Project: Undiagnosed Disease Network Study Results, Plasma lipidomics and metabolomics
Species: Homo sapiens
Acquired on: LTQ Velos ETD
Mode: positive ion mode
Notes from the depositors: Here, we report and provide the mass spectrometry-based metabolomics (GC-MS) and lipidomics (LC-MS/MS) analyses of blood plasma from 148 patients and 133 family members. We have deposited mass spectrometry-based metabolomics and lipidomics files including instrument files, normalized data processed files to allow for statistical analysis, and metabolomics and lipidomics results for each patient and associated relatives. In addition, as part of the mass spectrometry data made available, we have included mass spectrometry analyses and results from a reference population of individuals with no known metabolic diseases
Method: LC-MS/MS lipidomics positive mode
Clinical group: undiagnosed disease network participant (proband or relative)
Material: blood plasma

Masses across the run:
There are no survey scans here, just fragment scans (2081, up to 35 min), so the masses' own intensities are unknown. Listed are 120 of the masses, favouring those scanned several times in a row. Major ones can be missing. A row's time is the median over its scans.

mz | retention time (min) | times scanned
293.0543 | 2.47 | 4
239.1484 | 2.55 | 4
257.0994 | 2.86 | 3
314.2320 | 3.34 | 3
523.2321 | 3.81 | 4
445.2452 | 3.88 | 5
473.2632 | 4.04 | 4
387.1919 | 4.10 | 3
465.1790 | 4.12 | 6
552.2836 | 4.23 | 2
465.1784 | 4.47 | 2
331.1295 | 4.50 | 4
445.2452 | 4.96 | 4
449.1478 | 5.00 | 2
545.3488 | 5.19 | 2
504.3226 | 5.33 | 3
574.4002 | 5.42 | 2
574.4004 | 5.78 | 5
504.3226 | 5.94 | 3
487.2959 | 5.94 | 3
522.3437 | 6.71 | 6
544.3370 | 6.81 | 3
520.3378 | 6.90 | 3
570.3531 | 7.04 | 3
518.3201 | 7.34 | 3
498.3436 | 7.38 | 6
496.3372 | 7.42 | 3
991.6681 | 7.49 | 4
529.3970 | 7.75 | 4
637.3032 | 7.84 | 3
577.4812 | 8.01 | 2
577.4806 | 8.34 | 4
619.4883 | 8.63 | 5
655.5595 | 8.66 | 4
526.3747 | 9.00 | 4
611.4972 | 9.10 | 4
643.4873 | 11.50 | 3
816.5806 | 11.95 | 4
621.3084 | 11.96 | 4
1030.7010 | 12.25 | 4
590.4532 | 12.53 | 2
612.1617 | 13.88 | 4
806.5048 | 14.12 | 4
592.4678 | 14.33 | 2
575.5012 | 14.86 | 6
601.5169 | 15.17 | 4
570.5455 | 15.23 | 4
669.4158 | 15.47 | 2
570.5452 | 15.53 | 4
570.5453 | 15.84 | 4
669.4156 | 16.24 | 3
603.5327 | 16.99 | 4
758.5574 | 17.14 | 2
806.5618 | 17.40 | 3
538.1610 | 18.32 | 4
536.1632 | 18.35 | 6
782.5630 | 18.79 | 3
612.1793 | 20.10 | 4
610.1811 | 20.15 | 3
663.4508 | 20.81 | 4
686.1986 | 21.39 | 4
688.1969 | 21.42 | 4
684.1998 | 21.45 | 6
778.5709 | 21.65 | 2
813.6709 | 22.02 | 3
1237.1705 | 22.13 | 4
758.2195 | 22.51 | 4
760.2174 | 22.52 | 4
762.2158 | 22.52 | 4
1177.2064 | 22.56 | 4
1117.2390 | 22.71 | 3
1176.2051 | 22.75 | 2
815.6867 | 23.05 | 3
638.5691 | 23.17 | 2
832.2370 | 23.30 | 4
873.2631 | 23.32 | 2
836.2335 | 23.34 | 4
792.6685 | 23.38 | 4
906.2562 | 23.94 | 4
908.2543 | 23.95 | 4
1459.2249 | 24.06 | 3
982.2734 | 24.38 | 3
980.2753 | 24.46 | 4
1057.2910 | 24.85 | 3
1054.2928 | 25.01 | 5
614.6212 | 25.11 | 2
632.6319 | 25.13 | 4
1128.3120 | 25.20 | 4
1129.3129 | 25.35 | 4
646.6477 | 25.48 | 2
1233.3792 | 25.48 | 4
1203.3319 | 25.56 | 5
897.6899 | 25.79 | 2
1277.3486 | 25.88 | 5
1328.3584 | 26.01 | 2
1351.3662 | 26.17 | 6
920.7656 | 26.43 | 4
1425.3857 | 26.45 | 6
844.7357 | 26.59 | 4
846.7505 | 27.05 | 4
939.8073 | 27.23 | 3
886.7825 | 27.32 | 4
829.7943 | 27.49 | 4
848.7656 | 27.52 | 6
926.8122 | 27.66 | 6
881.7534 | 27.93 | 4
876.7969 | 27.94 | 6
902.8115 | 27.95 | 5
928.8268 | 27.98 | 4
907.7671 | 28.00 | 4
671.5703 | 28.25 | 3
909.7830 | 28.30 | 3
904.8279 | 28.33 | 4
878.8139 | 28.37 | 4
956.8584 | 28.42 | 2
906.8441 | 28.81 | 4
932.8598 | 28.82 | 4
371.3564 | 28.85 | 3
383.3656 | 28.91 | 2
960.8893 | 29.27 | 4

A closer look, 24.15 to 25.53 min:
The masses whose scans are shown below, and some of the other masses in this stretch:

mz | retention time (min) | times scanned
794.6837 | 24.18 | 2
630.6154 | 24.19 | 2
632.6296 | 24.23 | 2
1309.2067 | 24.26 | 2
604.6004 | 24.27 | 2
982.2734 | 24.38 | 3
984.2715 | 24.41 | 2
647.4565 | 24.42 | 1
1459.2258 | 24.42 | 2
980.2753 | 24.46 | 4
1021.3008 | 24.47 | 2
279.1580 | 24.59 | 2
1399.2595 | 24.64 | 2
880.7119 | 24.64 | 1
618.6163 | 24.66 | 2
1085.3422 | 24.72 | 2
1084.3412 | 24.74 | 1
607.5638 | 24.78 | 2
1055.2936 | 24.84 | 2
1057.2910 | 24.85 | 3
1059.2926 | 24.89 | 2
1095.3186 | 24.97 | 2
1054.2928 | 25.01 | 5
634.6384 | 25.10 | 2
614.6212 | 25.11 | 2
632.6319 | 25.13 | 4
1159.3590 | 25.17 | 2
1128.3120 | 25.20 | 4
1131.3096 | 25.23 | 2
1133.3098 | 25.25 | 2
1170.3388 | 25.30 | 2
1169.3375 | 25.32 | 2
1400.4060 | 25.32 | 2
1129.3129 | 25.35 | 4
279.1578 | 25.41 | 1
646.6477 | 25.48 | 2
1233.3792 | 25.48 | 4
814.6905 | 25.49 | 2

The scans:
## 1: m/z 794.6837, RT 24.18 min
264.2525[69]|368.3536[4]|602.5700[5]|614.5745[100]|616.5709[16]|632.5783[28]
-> Ion C48H92NO7+, likely [M+H-H2O]+ of C48H93NO8; structure open. Class: Sphingolipids. This scan alone may not settle the call.
Peaks: 632.5783: C37H78NO6+ (loss of C11H14O); 614.5745: C45H74+•; 602.5700: C36H76NO5+ (loss of C12H16O2)

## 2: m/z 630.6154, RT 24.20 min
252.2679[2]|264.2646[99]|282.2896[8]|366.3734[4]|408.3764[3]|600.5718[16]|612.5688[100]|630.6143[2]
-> Tentative composition C42H80NO2+. Some main peaks are unassigned, so the spectrum may be mixed.

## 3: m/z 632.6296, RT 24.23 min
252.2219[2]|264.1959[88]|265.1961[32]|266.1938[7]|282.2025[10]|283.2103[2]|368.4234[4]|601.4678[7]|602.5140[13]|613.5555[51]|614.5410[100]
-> Composition C42H82NO2+; not identified further. This scan alone may not settle the call. Some main peaks are unassigned, so the spectrum may be mixed.

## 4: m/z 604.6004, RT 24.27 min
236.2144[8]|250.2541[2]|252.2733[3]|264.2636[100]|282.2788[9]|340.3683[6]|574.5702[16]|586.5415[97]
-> Tentative composition C40H78NO2+. Some main peaks are unassigned, so the spectrum may be mixed.

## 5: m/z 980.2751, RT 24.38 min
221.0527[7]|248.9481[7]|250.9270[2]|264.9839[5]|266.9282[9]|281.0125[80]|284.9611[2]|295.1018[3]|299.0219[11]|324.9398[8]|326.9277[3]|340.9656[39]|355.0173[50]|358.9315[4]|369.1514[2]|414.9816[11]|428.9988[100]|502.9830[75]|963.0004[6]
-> Reads as siloxane background ion. This scan alone may not settle the call.

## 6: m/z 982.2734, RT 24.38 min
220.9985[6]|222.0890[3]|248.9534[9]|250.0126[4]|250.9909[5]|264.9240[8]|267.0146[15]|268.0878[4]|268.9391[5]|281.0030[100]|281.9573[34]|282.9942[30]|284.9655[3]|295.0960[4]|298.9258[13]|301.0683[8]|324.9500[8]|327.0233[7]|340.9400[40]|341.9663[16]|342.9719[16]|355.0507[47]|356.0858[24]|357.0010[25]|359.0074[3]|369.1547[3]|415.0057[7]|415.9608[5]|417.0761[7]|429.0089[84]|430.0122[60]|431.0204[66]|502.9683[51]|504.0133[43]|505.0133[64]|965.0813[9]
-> Reads as siloxane background ion. This scan alone may not settle the call.

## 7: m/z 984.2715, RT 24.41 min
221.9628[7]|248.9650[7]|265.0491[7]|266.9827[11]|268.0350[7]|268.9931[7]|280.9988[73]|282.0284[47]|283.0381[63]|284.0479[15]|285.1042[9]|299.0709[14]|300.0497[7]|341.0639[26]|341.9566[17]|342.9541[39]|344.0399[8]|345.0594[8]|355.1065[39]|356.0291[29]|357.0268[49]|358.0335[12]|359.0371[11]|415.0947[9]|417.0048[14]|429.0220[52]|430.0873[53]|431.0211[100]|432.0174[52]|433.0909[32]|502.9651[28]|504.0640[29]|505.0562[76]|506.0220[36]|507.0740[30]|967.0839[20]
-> Reads as siloxane background ion. This scan alone may not settle the call.

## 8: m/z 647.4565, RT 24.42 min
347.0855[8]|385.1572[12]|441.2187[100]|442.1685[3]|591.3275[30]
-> Composition C42H64O3P+; not identified further. This scan alone may not settle the call.

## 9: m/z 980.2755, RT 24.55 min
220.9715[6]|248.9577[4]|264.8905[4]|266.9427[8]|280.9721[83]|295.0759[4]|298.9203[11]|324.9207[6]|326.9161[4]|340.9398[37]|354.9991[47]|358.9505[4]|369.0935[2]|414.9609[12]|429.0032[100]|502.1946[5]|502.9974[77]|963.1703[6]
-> Ion C45H51NNaO22+, likely [M+Na]+ of C45H51NO22; structure open. This scan alone may not settle the call.
Peaks: 295.0759: C21H11O2+

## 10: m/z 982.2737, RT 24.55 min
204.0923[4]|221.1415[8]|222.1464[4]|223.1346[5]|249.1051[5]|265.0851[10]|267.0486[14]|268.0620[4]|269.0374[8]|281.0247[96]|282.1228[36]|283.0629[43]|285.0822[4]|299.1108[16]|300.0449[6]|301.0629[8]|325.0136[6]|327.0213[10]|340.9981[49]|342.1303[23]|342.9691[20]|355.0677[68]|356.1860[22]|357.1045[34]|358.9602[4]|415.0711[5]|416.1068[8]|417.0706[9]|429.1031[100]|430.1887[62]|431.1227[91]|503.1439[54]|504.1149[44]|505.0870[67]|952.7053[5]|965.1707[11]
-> Tentative composition C43H52NO25+. This scan alone may not settle the call.
Peaks: 429.1031: C18H21O12+; 415.0711: C13H19O15+; 357.1045: C15H19NO9+•; 356.1860: C21H26NO4+; 355.0677: C18H13NO7+•; 342.1303: C16H22O8+•; 340.9981: C9H9O14+; 299.1108: C14H19O7+; 267.0486: C12H11O7+; 265.0851: C17H13O3+

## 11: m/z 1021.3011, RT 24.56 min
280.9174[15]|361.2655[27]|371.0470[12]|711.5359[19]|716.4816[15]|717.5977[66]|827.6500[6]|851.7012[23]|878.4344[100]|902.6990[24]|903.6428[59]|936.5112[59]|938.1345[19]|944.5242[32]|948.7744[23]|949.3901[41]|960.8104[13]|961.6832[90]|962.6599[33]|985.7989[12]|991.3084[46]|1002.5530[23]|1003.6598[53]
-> Tentative composition C47H54N2NaO22+. This ion alone may not settle the call. Some main peaks are unassigned, so the spectrum may be mixed.

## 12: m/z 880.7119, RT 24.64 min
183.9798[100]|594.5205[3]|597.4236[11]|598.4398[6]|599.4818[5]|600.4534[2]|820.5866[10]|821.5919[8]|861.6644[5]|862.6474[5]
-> Probably PC O-44:4, C52H98NO7P, as [M+H]+. This scan alone may not settle the call.

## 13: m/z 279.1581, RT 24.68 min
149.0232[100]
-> Ion C16H23O4+, likely [M+H]+ of C16H22O4; structure open. Class: Benzene and substituted derivatives.
Peaks: 149.0232: C8H5O3+ (loss of C8H18O)
Structure candidates for C16H22O4 [M+H]+, most likely first: Dibutyl phthalate, CCCCOC(=O)c1ccccc1C(=O)OCCCC 0.27; Diisobutyl phthalate, CC(C)COC(=O)c1ccccc1C(=O)OCC(C)C 0.07; Octyl hydrogen phthalate, CCCCCCCCOC(=O)c1ccccc1C(=O)O 0.07; none of these 0.59

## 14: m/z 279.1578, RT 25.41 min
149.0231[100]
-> Ion C16H23O4+, likely [M+H]+ of C16H22O4; structure open. Class: Benzene and substituted derivatives.
Peaks: 149.0231: C8H5O3+ (loss of C8H18O)
Structure candidates for C16H22O4 [M+H]+, most likely first: Dibutyl phthalate, CCCCOC(=O)c1ccccc1C(=O)OCCCC 0.29; Diisobutyl phthalate, CC(C)COC(=O)c1ccccc1C(=O)OCC(C)C 0.07; Octyl hydrogen phthalate, CCCCCCCCOC(=O)c1ccccc1C(=O)O 0.07; none of these 0.57

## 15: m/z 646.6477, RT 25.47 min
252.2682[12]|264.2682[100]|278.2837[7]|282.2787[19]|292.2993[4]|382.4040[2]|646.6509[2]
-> Lipid: Cer 18:1;O2/25:0 (C43H85NO3, [M+H-H2O]+). Double-bond positions are not determined.
Peaks: 646.6509: precursor; 292.2993: C20H38N+; 282.2787: C18H36NO+; 278.2837: C19H36N+; 264.2682: C18H34N+; 252.2682: C17H34N+

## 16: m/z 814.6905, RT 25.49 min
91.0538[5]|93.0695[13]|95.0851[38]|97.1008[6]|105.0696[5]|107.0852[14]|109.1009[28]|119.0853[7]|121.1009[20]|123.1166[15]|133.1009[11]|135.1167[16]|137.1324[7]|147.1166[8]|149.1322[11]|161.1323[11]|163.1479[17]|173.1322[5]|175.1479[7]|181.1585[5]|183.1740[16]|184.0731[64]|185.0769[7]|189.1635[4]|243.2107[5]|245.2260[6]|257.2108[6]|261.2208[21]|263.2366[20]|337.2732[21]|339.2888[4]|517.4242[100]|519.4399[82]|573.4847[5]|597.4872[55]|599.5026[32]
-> Level 3: TG 48:5 | C51H88O6 | [M+NH4]+. Only the total of carbons and double bonds is known.
Peaks: 599.5026: C39H67O4+; 597.4872: C39H65O4+; 573.4847: C37H65O4+; 519.4399: C33H59O4+; 517.4242: C33H57O4+; 339.2888: C21H39O3+; 337.2732: C21H37O3+; 263.2366: C18H31O+; 261.2208: C18H29O+; 257.2108: C15H29O3+; 245.2260: C18H29+; 243.2107: C18H27+; 189.1635: C14H21+; 183.1740: C12H23O+; 181.1585: C12H21O+; 175.1479: C13H19+; 173.1322: C13H17+; 163.1479: C12H19+; 161.1323: C12H17+; 149.1322: C11H17+; 147.1166: C11H15+; 137.1324: C10H17+; 135.1167: C10H15+; 133.1009: C10H13+; 123.1166: C9H15+; 121.1009: C9H13+; 119.0853: C9H11+; 109.1009: C8H13+; 107.0852: C8H11+; 105.0696: C8H9+; 97.1008: C7H13+; 95.0851: C7H11+; 93.0695: C7H9+; 91.0538: C7H7+

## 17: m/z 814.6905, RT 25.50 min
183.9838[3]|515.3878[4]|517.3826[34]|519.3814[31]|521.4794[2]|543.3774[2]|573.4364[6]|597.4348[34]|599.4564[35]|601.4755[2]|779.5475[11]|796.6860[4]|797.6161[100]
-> Tentative composition C51H92NO6+. This scan alone may not settle the call. Some main peaks are unassigned, so the spectrum may be mixed.

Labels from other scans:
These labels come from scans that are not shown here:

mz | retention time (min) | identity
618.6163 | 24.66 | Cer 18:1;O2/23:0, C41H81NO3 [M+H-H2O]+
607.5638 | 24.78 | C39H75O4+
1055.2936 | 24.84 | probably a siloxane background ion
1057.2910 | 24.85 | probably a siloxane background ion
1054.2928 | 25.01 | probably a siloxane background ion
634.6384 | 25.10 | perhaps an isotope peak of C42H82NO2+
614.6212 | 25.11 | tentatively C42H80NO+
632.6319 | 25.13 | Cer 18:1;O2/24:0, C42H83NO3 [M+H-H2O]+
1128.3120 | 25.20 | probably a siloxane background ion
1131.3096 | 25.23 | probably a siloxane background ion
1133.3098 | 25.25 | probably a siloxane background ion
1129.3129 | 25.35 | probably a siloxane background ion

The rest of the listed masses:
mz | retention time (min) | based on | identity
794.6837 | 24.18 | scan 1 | probably C48H93NO8 [M+H-H2O]+
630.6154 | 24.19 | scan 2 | tentatively C42H80NO2+ (the spectrum may be mixed)
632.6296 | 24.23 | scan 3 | probably C42H82NO2+ (the spectrum may be mixed)
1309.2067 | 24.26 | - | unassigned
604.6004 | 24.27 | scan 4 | tentatively C40H78NO2+ (the spectrum may be mixed)
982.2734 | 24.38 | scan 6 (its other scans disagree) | probably a siloxane background ion
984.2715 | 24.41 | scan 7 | probably a siloxane background ion
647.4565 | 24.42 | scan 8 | probably C42H64O3P+
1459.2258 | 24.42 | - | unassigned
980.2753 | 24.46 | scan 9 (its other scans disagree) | probably C45H51NO22 [M+Na]+
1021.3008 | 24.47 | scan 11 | tentatively C47H54N2NaO22+ (the spectrum may be mixed)
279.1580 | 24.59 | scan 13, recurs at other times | probably C16H22O4 [M+H]+ (perhaps background, or a peak's tail)
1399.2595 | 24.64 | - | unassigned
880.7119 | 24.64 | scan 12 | likely PC O-44:4, C52H98NO7P [M+H]+
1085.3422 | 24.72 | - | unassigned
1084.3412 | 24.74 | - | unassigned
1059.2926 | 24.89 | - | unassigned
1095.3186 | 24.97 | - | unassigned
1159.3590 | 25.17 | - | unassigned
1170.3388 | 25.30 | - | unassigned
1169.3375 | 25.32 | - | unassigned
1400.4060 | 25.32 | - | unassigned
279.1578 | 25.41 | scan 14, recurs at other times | probably C16H22O4 [M+H]+ (perhaps background, or a peak's tail)
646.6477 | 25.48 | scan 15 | Cer 18:1;O2/25:0, C43H85NO3 [M+H-H2O]+
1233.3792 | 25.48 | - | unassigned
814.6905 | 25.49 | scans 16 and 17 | TG 48:5, C51H88O6 [M+NH4]+